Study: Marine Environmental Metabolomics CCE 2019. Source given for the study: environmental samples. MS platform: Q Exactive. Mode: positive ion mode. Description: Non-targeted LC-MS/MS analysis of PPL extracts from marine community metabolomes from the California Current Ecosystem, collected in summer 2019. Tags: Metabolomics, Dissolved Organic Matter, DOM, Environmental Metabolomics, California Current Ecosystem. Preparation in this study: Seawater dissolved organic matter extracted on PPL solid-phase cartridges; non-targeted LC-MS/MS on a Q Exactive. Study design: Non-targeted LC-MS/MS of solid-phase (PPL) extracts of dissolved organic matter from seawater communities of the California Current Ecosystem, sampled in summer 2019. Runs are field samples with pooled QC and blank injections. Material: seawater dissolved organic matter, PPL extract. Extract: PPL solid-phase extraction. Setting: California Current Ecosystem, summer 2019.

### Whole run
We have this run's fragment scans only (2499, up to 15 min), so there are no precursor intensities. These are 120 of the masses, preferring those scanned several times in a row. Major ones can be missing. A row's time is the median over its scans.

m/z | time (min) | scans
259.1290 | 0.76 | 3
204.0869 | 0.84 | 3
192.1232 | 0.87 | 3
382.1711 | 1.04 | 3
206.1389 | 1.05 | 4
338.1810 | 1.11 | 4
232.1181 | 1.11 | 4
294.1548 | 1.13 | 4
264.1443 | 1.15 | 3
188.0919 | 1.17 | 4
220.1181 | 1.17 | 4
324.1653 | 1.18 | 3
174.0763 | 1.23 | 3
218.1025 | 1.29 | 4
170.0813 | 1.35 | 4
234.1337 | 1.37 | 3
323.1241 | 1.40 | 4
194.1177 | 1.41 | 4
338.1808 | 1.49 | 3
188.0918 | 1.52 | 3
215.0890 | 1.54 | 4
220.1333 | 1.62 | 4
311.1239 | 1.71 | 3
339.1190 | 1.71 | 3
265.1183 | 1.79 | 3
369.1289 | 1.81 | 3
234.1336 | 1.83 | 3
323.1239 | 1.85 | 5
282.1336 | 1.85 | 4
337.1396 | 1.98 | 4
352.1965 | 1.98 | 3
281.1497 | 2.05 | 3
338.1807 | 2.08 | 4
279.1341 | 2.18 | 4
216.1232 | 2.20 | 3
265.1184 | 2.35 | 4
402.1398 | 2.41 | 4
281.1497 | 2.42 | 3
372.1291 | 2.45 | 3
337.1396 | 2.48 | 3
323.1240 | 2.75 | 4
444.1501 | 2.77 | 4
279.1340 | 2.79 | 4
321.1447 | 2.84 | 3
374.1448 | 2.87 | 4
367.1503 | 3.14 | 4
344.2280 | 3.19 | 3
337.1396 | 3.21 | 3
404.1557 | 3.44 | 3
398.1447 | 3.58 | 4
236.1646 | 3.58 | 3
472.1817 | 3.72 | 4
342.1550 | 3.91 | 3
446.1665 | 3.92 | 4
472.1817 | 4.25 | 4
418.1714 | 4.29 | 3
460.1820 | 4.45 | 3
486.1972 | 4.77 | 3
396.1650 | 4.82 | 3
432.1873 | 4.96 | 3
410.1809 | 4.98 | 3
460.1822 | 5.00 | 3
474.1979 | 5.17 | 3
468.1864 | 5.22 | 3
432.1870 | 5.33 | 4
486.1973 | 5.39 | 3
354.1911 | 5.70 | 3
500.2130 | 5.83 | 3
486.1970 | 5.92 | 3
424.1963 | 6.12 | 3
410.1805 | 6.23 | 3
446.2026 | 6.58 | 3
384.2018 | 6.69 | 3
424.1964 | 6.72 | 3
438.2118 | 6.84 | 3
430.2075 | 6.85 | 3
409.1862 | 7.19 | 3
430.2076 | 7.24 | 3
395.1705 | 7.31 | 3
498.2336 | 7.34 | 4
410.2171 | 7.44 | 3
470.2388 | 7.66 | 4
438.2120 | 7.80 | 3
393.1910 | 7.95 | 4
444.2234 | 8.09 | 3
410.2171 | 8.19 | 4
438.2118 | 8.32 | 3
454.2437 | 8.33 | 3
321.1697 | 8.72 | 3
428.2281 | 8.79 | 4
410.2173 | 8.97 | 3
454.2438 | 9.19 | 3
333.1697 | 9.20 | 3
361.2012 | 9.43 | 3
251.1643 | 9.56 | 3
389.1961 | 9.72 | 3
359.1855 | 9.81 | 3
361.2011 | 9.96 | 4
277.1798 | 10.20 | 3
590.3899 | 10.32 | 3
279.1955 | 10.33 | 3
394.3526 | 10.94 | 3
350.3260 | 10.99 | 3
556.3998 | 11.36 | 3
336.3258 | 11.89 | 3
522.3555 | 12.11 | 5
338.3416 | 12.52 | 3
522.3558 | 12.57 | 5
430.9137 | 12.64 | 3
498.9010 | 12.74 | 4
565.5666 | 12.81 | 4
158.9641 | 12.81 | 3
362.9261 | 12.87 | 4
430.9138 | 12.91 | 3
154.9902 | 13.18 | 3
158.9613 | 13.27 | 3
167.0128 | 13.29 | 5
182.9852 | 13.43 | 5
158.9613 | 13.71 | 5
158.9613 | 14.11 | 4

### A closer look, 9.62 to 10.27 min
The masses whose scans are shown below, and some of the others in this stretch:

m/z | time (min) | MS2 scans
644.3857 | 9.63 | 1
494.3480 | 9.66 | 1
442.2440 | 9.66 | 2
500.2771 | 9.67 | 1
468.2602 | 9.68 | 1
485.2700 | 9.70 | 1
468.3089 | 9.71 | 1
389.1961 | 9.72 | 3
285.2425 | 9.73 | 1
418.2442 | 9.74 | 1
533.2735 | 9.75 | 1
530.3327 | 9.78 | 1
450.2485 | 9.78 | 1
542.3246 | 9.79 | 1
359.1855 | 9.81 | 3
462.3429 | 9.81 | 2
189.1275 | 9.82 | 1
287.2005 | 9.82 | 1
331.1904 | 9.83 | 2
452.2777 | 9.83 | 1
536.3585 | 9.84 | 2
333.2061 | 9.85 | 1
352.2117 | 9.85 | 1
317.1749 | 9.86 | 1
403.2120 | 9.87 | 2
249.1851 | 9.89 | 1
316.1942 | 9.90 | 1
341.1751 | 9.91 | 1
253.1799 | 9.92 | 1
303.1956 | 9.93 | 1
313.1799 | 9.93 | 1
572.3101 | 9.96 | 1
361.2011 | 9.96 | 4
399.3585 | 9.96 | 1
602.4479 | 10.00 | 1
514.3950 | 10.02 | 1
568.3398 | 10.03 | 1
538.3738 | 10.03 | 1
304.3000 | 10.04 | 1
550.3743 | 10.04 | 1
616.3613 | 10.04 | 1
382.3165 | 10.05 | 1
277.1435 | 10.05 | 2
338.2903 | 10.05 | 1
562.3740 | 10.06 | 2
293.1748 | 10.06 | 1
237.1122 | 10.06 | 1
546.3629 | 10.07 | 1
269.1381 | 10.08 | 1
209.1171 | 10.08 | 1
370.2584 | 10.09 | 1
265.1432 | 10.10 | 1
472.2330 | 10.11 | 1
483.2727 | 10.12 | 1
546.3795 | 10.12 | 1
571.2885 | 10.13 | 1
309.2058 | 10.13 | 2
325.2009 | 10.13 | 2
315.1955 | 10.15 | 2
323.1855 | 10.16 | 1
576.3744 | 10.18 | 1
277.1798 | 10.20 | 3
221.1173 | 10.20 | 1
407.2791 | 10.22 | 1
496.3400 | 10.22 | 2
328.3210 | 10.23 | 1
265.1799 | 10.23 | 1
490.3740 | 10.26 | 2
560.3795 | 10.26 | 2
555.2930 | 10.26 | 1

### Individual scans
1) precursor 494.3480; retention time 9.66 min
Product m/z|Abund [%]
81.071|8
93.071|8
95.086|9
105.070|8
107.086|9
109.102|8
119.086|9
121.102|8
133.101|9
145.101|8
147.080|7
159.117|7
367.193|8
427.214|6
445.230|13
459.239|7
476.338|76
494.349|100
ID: Ion formula C28H48NO6+; adduct and structure open.
Peaks: m/z 81.071 C6H9+; m/z 93.071 C7H9+; m/z 95.086 C7H11+; m/z 105.070 C8H9+; m/z 107.086 C8H11+; m/z 109.102 C8H13+; m/z 119.086 C9H11+; m/z 121.102 C9H13+; m/z 133.101 C10H13+; m/z 145.101 C11H13+; m/z 147.080 C10H11O+; m/z 159.117 C12H15+; m/z 476.338 C28H46NO5+ loss of H2O; m/z 494.349 precursor

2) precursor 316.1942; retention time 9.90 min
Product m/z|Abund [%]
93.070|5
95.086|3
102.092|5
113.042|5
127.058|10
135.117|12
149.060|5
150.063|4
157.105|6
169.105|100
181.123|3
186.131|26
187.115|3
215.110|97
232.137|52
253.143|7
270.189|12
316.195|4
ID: Ion C16H30NO3S+, likely [M+H]+ of C16H29NO3S; structure open.
Peaks: m/z 93.070 C7H9+; m/z 102.092 C5H12NO+; m/z 113.042 C6H9S+; m/z 127.058 C7H11S+; m/z 135.117 C10H15+; m/z 149.060 C9H9O2+; m/z 157.105 C9H17S+; m/z 169.105 C10H17S+; m/z 186.131 C10H20NS+; m/z 215.110 C11H19O2S+; m/z 232.137 C11H22NO2S+ loss of C5H8O; m/z 270.189 C15H28NOS+ loss of CH2O2; m/z 316.195 precursor

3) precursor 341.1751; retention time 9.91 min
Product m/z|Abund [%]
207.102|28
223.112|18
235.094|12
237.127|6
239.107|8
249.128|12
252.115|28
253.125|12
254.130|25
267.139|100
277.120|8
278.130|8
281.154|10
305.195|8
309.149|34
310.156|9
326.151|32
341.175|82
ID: Ion formula C21H25O4+; adduct and structure open.
Peaks: m/z 207.102 C12H15O3+; m/z 223.112 C16H15O+; m/z 237.127 C17H17O+; m/z 239.107 C16H15O2+; m/z 249.128 C18H17O+ loss of C3H8O3; m/z 252.115 C17H16O2+•; m/z 254.130 C17H18O2+•; m/z 267.139 C18H19O2+ loss of C3H6O2; m/z 281.154 C19H21O2+ loss of C2H4O2; m/z 309.149 C20H21O3+ loss of CH4O; m/z 326.151 C20H22O4+•; m/z 341.175 precursor

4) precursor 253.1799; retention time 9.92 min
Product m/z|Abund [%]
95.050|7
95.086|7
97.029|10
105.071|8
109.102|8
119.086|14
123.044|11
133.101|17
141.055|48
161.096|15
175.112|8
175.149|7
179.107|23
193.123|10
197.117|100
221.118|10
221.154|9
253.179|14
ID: Ion formula C15H25O3+; adduct and structure open.
Peaks: m/z 95.050 C6H7O+; m/z 95.086 C7H11+; m/z 97.029 C5H5O2+; m/z 105.071 C8H9+; m/z 109.102 C8H13+; m/z 119.086 C9H11+; m/z 123.044 C7H7O2+; m/z 133.101 C10H13+; m/z 141.055 C7H9O3+; m/z 175.112 C12H15O+; m/z 175.149 C13H19+ loss of C2H6O3; m/z 179.107 C11H15O2+ loss of C4H10O; m/z 193.123 C12H17O2+ loss of C3H8O; m/z 197.117 C11H17O3+ loss of C4H8; m/z 221.154 C14H21O2+ loss of CH4O; m/z 253.179 precursor

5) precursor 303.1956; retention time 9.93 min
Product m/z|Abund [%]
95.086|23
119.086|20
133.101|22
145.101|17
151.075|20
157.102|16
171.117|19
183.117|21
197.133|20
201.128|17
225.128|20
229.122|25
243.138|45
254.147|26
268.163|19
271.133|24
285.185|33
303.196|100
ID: Ion formula C19H27O3+; adduct and structure open.
Peaks: m/z 95.086 C7H11+; m/z 119.086 C9H11+; m/z 133.101 C10H13+; m/z 145.101 C11H13+; m/z 151.075 C9H11O2+; m/z 157.102 C12H13+; m/z 171.117 C13H15+; m/z 183.117 C14H15+; m/z 197.133 C15H17+; m/z 201.128 C14H17O+; m/z 225.128 C16H17O+; m/z 229.122 C15H17O2+ loss of C4H10O; m/z 243.138 C16H19O2+ loss of C3H8O; m/z 285.185 C19H25O2+ loss of H2O; m/z 303.196 precursor

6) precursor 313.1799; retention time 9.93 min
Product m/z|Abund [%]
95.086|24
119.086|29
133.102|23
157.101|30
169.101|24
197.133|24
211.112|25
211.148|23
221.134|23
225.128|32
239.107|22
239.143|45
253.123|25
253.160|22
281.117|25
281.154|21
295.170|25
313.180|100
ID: Ion formula C20H25O3+; adduct and structure open.
Peaks: m/z 95.086 C7H11+; m/z 119.086 C9H11+; m/z 133.102 C10H13+; m/z 157.101 C12H13+; m/z 169.101 C13H13+; m/z 197.133 C15H17+; m/z 211.112 C15H15O+; m/z 211.148 C16H19+; m/z 225.128 C16H17O+ loss of C4H8O2; m/z 239.107 C16H15O2+ loss of C4H10O; m/z 239.143 C17H19O+ loss of C3H6O2; m/z 253.123 C17H17O2+ loss of C3H8O; m/z 253.160 C18H21O+ loss of C2H4O2; m/z 281.154 C19H21O2+ loss of CH4O; m/z 295.170 C20H23O2+ loss of H2O; m/z 313.180 precursor

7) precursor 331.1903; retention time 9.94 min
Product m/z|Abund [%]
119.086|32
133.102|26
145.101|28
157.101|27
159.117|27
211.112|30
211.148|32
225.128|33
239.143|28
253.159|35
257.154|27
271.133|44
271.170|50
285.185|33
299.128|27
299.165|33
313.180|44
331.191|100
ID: Ion formula C20H27O4+; adduct and structure open.
Peaks: m/z 119.086 C9H11+; m/z 133.102 C10H13+; m/z 145.101 C11H13+; m/z 157.101 C12H13+; m/z 159.117 C12H15+; m/z 211.112 C15H15O+; m/z 211.148 C16H19+; m/z 225.128 C16H17O+; m/z 239.143 C17H19O+ loss of C3H8O3; m/z 253.159 C18H21O+ loss of C2H6O3; m/z 257.154 C17H21O2+ loss of C3H6O2; m/z 271.133 C17H19O3+ loss of C3H8O; m/z 271.170 C18H23O2+ loss of C2H4O2; m/z 285.185 C19H25O2+ loss of CH2O2; m/z 299.165 C19H23O3+ loss of CH4O; m/z 313.180 C20H25O3+ loss of H2O; m/z 331.191 precursor

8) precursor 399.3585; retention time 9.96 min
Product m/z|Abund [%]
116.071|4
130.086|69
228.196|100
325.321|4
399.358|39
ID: Ion C23H47N2O3+, likely [M+H]+ of C23H46N2O3; structure open.
Peaks: m/z 130.086 C6H12NO2+; m/z 228.196 C13H26NO2+; m/z 399.358 precursor

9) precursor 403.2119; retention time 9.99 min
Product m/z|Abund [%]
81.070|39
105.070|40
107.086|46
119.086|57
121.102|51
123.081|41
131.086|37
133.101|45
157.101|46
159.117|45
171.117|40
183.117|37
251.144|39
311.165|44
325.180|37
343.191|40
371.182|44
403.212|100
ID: Ion formula C23H31O6+; adduct and structure open.
Peaks: m/z 81.070 C6H9+; m/z 105.070 C8H9+; m/z 107.086 C8H11+; m/z 119.086 C9H11+; m/z 121.102 C9H13+; m/z 123.081 C8H11O+; m/z 131.086 C10H11+; m/z 133.101 C10H13+; m/z 157.101 C12H13+; m/z 159.117 C12H15+; m/z 171.117 C13H15+; m/z 183.117 C14H15+; m/z 251.144 C18H19O+; m/z 311.165 C20H23O3+ loss of C3H8O3; m/z 325.180 C21H25O3+ loss of C2H6O3; m/z 343.191 C21H27O4+ loss of C2H4O2; m/z 403.212 precursor

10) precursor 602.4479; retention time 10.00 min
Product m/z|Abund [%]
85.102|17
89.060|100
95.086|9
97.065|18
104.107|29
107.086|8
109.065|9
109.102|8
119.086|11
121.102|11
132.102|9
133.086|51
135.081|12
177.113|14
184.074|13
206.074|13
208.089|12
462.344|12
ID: Ion formula C29H64NO11+; adduct and structure open.
Peaks: m/z 85.102 C6H13+; m/z 89.060 C4H9O2+; m/z 95.086 C7H11+; m/z 97.065 C6H9O+; m/z 107.086 C8H11+; m/z 109.065 C7H9O+; m/z 109.102 C8H13+; m/z 119.086 C9H11+; m/z 121.102 C9H13+; m/z 133.086 C6H13O3+; m/z 135.081 C9H11O+; m/z 177.113 C8H17O4+; m/z 208.089 C15H12O+•

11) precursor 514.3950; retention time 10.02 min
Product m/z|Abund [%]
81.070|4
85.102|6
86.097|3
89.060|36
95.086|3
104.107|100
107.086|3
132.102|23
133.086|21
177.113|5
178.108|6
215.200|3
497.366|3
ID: Ion formula C25H56NO9+; adduct and structure open. Class: Organooxygen compounds.
Peaks: m/z 85.102 C6H13+; m/z 89.060 C4H9O2+; m/z 133.086 C6H13O3+; m/z 177.113 C8H17O4+; m/z 178.108 C7H16NO4+

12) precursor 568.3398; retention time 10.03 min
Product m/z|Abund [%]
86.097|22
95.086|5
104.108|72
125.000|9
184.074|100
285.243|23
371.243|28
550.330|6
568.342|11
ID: Lipid: LPC 22:6 (C30H50NO7P, [M+H]+). Double-bond position and branching are not determined.
Peaks: m/z 86.097 C5H12N+; m/z 95.086 C7H11+; m/z 104.108 C5H14NO+; m/z 125.000 C2H6O4P+; m/z 184.074 C5H15NO4P+; m/z 285.243 C17H33O3+; m/z 550.330 C30H49NO6P+ loss of H2O; m/z 568.342 precursor

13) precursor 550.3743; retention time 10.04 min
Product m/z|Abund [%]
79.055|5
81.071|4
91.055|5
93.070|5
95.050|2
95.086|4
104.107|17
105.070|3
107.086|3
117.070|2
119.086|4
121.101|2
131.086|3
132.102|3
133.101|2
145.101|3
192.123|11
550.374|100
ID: Tentative composition C31H52NO7+.
Peaks: m/z 79.055 C6H7+; m/z 81.071 C6H9+; m/z 91.055 C7H7+; m/z 93.070 C7H9+; m/z 95.050 C6H7O+; m/z 95.086 C7H11+; m/z 104.107 C5H14NO+; m/z 105.070 C8H9+; m/z 107.086 C8H11+; m/z 117.070 C9H9+; m/z 119.086 C9H11+; m/z 121.101 C9H13+; m/z 131.086 C10H11+; m/z 132.102 C6H14NO2+; m/z 133.101 C10H13+; m/z 145.101 C11H13+; m/z 192.123 C8H18NO4+; m/z 550.374 precursor

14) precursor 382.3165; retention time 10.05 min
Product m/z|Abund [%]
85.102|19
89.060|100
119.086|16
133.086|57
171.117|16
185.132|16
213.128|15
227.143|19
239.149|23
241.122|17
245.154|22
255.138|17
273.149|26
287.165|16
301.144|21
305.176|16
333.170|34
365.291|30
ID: Ion C19H44NO6+, likely [M+NH4]+ of C19H40O6; structure open.
Candidates for C19H40O6 [M+NH4]+, with the chance of each: 3,6,9,12,15-Pentaoxatetracosan-1-ol, CCCCCCCCCOCCOCCOCCOCCOCCO 18%; none of these 82%
Peaks: m/z 85.102 C6H13+; m/z 89.060 C4H9O2+; m/z 119.086 C9H11+; m/z 133.086 C6H13O3+; m/z 171.117 C13H15+; m/z 185.132 C14H17+; m/z 239.149 C10H23O6+; m/z 365.291 C19H41O6+ loss of NH3

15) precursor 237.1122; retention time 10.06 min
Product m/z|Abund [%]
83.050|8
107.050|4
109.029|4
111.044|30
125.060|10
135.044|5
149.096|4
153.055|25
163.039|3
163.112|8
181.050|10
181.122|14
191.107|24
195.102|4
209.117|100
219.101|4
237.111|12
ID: Ion formula C13H17O4+; adduct and structure open.
Peaks: m/z 83.050 C5H7O+; m/z 111.044 C6H7O2+; m/z 125.060 C7H9O2+; m/z 135.044 C8H7O2+; m/z 153.055 C8H9O3+ loss of C5H8O; m/z 163.112 C11H15O+ loss of C2H2O3; m/z 181.050 C9H9O4+ loss of C4H8; m/z 181.122 C11H17O2+ loss of C2O2; m/z 191.107 C12H15O2+ loss of CH2O2; m/z 209.117 C12H17O3+ loss of CO; m/z 219.101 C13H15O3+ loss of H2O; m/z 237.111 precursor

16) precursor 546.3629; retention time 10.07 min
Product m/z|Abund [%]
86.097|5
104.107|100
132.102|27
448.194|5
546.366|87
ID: Small ions: 132.102 C6H14NO2+, 104.107 C5H14NO+. Candidate ion formulas, none certain: C28H52NO9+, score 0.34. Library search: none.

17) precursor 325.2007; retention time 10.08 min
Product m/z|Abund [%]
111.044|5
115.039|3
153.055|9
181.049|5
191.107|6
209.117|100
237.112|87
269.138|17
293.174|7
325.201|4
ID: Ion C18H29O5+, likely [M+H]+ of C18H28O5; structure open.
Peaks: m/z 111.044 C6H7O2+; m/z 153.055 C8H9O3+; m/z 181.049 C9H9O4+; m/z 191.107 C12H15O2+; m/z 209.117 C12H17O3+; m/z 237.112 C13H17O4+ loss of C5H12O; m/z 325.201 precursor

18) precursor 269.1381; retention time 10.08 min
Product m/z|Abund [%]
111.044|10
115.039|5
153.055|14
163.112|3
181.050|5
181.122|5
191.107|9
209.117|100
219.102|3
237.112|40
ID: Ion formula C14H21O5+; adduct and structure open.
Peaks: m/z 111.044 C6H7O2+; m/z 115.039 C5H7O3+; m/z 153.055 C8H9O3+; m/z 181.050 C9H9O4+ loss of C5H12O; m/z 181.122 C11H17O2+ loss of C3H4O3; m/z 191.107 C12H15O2+ loss of C2H6O3; m/z 209.117 C12H17O3+ loss of C2H4O2; m/z 237.112 C13H17O4+ loss of CH4O

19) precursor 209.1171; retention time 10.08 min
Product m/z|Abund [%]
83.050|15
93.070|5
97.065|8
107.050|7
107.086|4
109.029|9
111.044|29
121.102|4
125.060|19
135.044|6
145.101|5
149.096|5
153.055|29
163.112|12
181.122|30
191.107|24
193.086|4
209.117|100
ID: Ion formula C12H17O3+; adduct and structure open.
Peaks: m/z 83.050 C5H7O+; m/z 93.070 C7H9+; m/z 97.065 C6H9O+; m/z 107.050 C7H7O+; m/z 107.086 C8H11+; m/z 109.029 C6H5O2+; m/z 111.044 C6H7O2+ loss of C6H10O; m/z 121.102 C9H13+ loss of C3H4O3; m/z 125.060 C7H9O2+ loss of C5H8O; m/z 135.044 C8H7O2+ loss of C4H10O; m/z 145.101 C11H13+ loss of CH2O2 + H2O; m/z 149.096 C10H13O+ loss of C2H4O2; m/z 153.055 C8H9O3+ loss of C4H8; m/z 163.112 C11H15O+ loss of CH2O2; m/z 181.122 C11H17O2+ loss of CO; m/z 191.107 C12H15O2+ loss of H2O; m/z 193.086 C11H13O3+ loss of CH4; m/z 209.117 precursor

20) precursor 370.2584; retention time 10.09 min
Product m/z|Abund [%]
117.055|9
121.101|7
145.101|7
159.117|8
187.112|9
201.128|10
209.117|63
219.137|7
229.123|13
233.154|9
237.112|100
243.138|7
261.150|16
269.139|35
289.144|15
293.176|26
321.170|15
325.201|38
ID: Tentative composition C20H36NO5+.
Peaks: m/z 117.055 C5H9O3+; m/z 121.101 C9H13+; m/z 145.101 C11H13+; m/z 159.117 C12H15+; m/z 187.112 C13H15O+; m/z 201.128 C14H17O+; m/z 209.117 C12H17O3+; m/z 269.139 C14H21O5+; m/z 293.176 C17H25O4+; m/z 325.201 C18H29O5+ loss of C2H7N

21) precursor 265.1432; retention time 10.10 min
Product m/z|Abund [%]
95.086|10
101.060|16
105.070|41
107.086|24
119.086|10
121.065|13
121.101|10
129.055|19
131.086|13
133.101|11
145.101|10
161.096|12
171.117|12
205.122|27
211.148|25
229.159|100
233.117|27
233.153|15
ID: Precursor loses CH4O to 233.117, C2H4O2 to 205.122, C5H8O4 to 133.101, C6H10O4 to 119.086. Small ions: 171.117 C13H15+, 161.096 C11H13O+, 145.101 C11H13+, 133.101 C10H13+, 131.086 C10H11+, 129.055 C6H9O3+, 121.101 C9H13+, 121.065 C8H9O+, 119.086 C9H11+, 107.086 C8H11+, 105.070 C8H9+, 101.060 C5H9O2+, 95.086 C7H11+. No confident formula. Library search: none.

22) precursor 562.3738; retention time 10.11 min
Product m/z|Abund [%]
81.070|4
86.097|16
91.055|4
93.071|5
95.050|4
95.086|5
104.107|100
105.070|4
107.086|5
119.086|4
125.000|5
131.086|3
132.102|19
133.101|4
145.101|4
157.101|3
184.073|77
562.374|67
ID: Candidate ion formulas, none certain: C32H52NO7+, score 0.81. Assuming C32H52NO7+: assigned product ions: 145.101 C11H13+, 132.102 C6H14NO2+, 119.086 C9H11+, 107.086 C8H11+, 104.107 C5H14NO+, 95.086 C7H11+, 93.071 C7H9+, 86.097 C5H12N+, 81.070 C6H9+. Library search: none.

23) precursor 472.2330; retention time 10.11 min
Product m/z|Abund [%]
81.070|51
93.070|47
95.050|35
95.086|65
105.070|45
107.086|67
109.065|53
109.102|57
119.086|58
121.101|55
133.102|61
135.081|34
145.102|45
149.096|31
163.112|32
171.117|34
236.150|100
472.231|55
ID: Tentative composition C26H34NO7+.
Peaks: m/z 81.070 C6H9+; m/z 93.070 C7H9+; m/z 95.050 C6H7O+; m/z 95.086 C7H11+; m/z 105.070 C8H9+; m/z 107.086 C8H11+; m/z 109.065 C7H9O+; m/z 109.102 C8H13+; m/z 119.086 C9H11+; m/z 121.101 C9H13+; m/z 133.102 C10H13+; m/z 135.081 C9H11O+; m/z 145.102 C11H13+; m/z 149.096 C10H13O+; m/z 163.112 C11H15O+; m/z 171.117 C13H15+; m/z 236.150 C10H22NO5+; m/z 472.231 precursor

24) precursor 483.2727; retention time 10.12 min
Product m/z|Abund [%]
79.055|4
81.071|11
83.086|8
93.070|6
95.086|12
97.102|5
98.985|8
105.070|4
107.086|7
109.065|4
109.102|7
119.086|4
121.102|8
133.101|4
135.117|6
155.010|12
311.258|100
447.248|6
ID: Ion C22H44O9P+, likely [M+H]+ of C22H43O9P; structure open. Class: Glycerophospholipids.
Peaks: m/z 79.055 C6H7+; m/z 81.071 C6H9+; m/z 83.086 C6H11+; m/z 93.070 C7H9+; m/z 95.086 C7H11+; m/z 97.102 C7H13+; m/z 98.985 H4O4P+; m/z 107.086 C8H11+; m/z 109.065 C7H9O+; m/z 109.102 C8H13+; m/z 121.102 C9H13+; m/z 133.101 C10H13+; m/z 135.117 C10H15+; m/z 155.010 C3H8O5P+; m/z 311.258 C19H35O3+

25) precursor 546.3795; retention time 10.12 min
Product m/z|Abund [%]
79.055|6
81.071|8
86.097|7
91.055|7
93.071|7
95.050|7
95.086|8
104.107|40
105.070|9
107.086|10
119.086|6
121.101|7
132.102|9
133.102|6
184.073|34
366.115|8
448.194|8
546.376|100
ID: Level 3: LDGTS 22:6 | C32H51NO6 | [M+H]+.
Peaks: m/z 79.055 C6H7+; m/z 81.071 C6H9+; m/z 91.055 C7H7+; m/z 93.071 C7H9+; m/z 95.050 C6H7O+; m/z 95.086 C7H11+; m/z 105.070 C8H9+; m/z 107.086 C8H11+; m/z 119.086 C9H11+; m/z 121.101 C9H13+; m/z 132.102 C6H14NO2+; m/z 133.102 C10H13+; m/z 546.376 precursor

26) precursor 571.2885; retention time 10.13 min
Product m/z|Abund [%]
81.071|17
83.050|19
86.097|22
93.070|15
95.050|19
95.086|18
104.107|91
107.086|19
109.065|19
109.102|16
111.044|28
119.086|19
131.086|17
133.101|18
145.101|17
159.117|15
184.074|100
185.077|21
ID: Small ions: 159.117 C12H15+, 145.101 C11H13+, 133.101 C10H13+, 131.086 C10H11+, 119.086 C9H11+, 111.044 C6H7O2+, 109.102 C8H13+, 109.065 C7H9O+, 107.086 C8H11+, 104.107 C5H14NO+, 95.086 C7H11+, 95.050 C6H7O+, 93.070 C7H9+, 86.097 C5H12N+, 83.050 C5H7O+, 81.071 C6H9+. No confident formula. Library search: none.

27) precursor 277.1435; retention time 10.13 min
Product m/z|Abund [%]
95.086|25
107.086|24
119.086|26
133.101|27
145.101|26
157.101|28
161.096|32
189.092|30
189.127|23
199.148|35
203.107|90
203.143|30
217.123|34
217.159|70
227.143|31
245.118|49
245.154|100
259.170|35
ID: Ion formula C16H21O4+; adduct and structure open.
Peaks: m/z 95.086 C7H11+; m/z 107.086 C8H11+; m/z 119.086 C9H11+; m/z 133.101 C10H13+; m/z 145.101 C11H13+; m/z 157.101 C12H13+; m/z 161.096 C11H13O+; m/z 189.092 C12H13O2+ loss of C4H8O2; m/z 189.127 C13H17O+ loss of C3H4O3; m/z 199.148 C15H19+ loss of CH2O4; m/z 203.107 C13H15O2+ loss of C3H6O2; m/z 203.143 C14H19O+ loss of C2H2O3; m/z 217.123 C14H17O2+ loss of C2H4O2; m/z 245.118 C15H17O3+ loss of CH4O

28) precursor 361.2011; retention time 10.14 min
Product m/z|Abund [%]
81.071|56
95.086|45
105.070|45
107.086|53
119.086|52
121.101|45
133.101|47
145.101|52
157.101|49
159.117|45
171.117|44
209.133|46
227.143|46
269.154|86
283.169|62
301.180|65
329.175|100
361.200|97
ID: Ion formula C21H29O5+; adduct and structure open.
Peaks: m/z 81.071 C6H9+; m/z 95.086 C7H11+; m/z 105.070 C8H9+; m/z 107.086 C8H11+; m/z 119.086 C9H11+; m/z 121.101 C9H13+; m/z 133.101 C10H13+; m/z 145.101 C11H13+; m/z 157.101 C12H13+; m/z 159.117 C12H15+; m/z 171.117 C13H15+; m/z 209.133 C16H17+; m/z 227.143 C16H19O+; m/z 269.154 C18H21O2+ loss of C3H8O3; m/z 283.169 C19H23O2+ loss of C2H6O3; m/z 301.180 C19H25O3+ loss of C2H4O2; m/z 329.175 C20H25O4+ loss of CH4O; m/z 361.200 precursor

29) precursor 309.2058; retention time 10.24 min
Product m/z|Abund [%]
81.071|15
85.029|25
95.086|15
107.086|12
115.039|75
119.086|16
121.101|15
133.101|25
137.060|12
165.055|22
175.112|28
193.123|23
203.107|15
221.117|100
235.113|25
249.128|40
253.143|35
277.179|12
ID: Ion formula C18H29O4+; adduct and structure open.
Peaks: m/z 81.071 C6H9+; m/z 85.029 C4H5O2+; m/z 95.086 C7H11+; m/z 107.086 C8H11+; m/z 115.039 C5H7O3+; m/z 119.086 C9H11+; m/z 121.101 C9H13+; m/z 133.101 C10H13+; m/z 137.060 C8H9O2+; m/z 165.055 C9H9O3+; m/z 175.112 C12H15O+; m/z 193.123 C12H17O2+; m/z 221.117 C13H17O3+ loss of C5H12O

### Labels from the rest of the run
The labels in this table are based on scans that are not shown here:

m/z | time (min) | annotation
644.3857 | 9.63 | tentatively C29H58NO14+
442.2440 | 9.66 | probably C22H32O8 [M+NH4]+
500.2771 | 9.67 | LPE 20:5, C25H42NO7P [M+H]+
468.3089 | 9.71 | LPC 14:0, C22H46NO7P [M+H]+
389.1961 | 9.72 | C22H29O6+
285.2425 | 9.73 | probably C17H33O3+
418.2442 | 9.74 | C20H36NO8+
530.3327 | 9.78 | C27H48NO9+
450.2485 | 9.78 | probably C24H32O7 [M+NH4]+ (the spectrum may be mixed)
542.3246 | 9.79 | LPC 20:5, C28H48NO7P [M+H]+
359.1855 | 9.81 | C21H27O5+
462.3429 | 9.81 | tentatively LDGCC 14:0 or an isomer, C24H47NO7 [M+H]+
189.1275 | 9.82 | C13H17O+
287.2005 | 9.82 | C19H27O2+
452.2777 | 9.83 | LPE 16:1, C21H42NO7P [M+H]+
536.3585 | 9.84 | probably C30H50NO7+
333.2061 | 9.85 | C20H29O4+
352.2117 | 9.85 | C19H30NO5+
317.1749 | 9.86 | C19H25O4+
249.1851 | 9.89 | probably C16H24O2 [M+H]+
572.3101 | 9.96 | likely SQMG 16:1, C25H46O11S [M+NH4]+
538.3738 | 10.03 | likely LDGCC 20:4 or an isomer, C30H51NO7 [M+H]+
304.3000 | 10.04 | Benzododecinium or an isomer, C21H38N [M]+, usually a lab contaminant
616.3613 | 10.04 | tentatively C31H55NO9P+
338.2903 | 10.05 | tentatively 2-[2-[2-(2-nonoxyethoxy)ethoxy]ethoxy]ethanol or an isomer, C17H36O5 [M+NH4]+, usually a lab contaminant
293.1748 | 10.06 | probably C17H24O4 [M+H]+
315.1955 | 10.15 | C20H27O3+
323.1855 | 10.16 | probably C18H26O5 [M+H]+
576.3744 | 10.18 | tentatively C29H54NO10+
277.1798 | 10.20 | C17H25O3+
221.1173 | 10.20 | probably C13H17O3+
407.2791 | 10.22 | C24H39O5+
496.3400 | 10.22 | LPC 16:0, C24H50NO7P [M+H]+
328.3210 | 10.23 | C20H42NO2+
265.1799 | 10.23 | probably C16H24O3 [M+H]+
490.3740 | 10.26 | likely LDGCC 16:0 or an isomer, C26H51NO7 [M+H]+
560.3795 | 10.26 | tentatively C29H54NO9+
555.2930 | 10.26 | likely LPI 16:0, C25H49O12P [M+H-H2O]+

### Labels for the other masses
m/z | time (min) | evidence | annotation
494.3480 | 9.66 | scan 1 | C28H48NO6+
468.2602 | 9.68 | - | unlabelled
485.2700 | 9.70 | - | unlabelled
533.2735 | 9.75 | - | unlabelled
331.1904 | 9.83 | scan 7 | C20H27O4+
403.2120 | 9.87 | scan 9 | C23H31O6+
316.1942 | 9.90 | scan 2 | probably C16H29NO3S [M+H]+
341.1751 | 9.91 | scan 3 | C21H25O4+
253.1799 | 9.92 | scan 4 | C15H25O3+
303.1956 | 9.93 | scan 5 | C19H27O3+
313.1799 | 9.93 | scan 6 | C20H25O3+
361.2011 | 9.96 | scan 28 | C21H29O5+
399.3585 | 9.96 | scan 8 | probably C23H46N2O3 [M+H]+
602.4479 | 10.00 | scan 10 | C29H64NO11+
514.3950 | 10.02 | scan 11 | C25H56NO9+
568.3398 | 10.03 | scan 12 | LPC 22:6, C30H50NO7P [M+H]+
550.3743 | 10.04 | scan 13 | tentatively C31H52NO7+
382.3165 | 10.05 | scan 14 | probably C19H40O6 [M+NH4]+
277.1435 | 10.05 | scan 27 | C16H21O4+
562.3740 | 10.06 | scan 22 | unlabelled
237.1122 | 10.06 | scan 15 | C13H17O4+
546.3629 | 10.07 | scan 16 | unlabelled
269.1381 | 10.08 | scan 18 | C14H21O5+
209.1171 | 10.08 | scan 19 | C12H17O3+
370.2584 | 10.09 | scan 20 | tentatively C20H36NO5+
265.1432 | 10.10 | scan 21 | unlabelled
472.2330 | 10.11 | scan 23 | tentatively C26H34NO7+
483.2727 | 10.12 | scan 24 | probably C22H43O9P [M+H]+
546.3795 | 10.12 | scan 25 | LDGTS 22:6, C32H51NO6 [M+H]+
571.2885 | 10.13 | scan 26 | unlabelled
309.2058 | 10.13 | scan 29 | C18H29O4+
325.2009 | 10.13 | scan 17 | probably C18H28O5 [M+H]+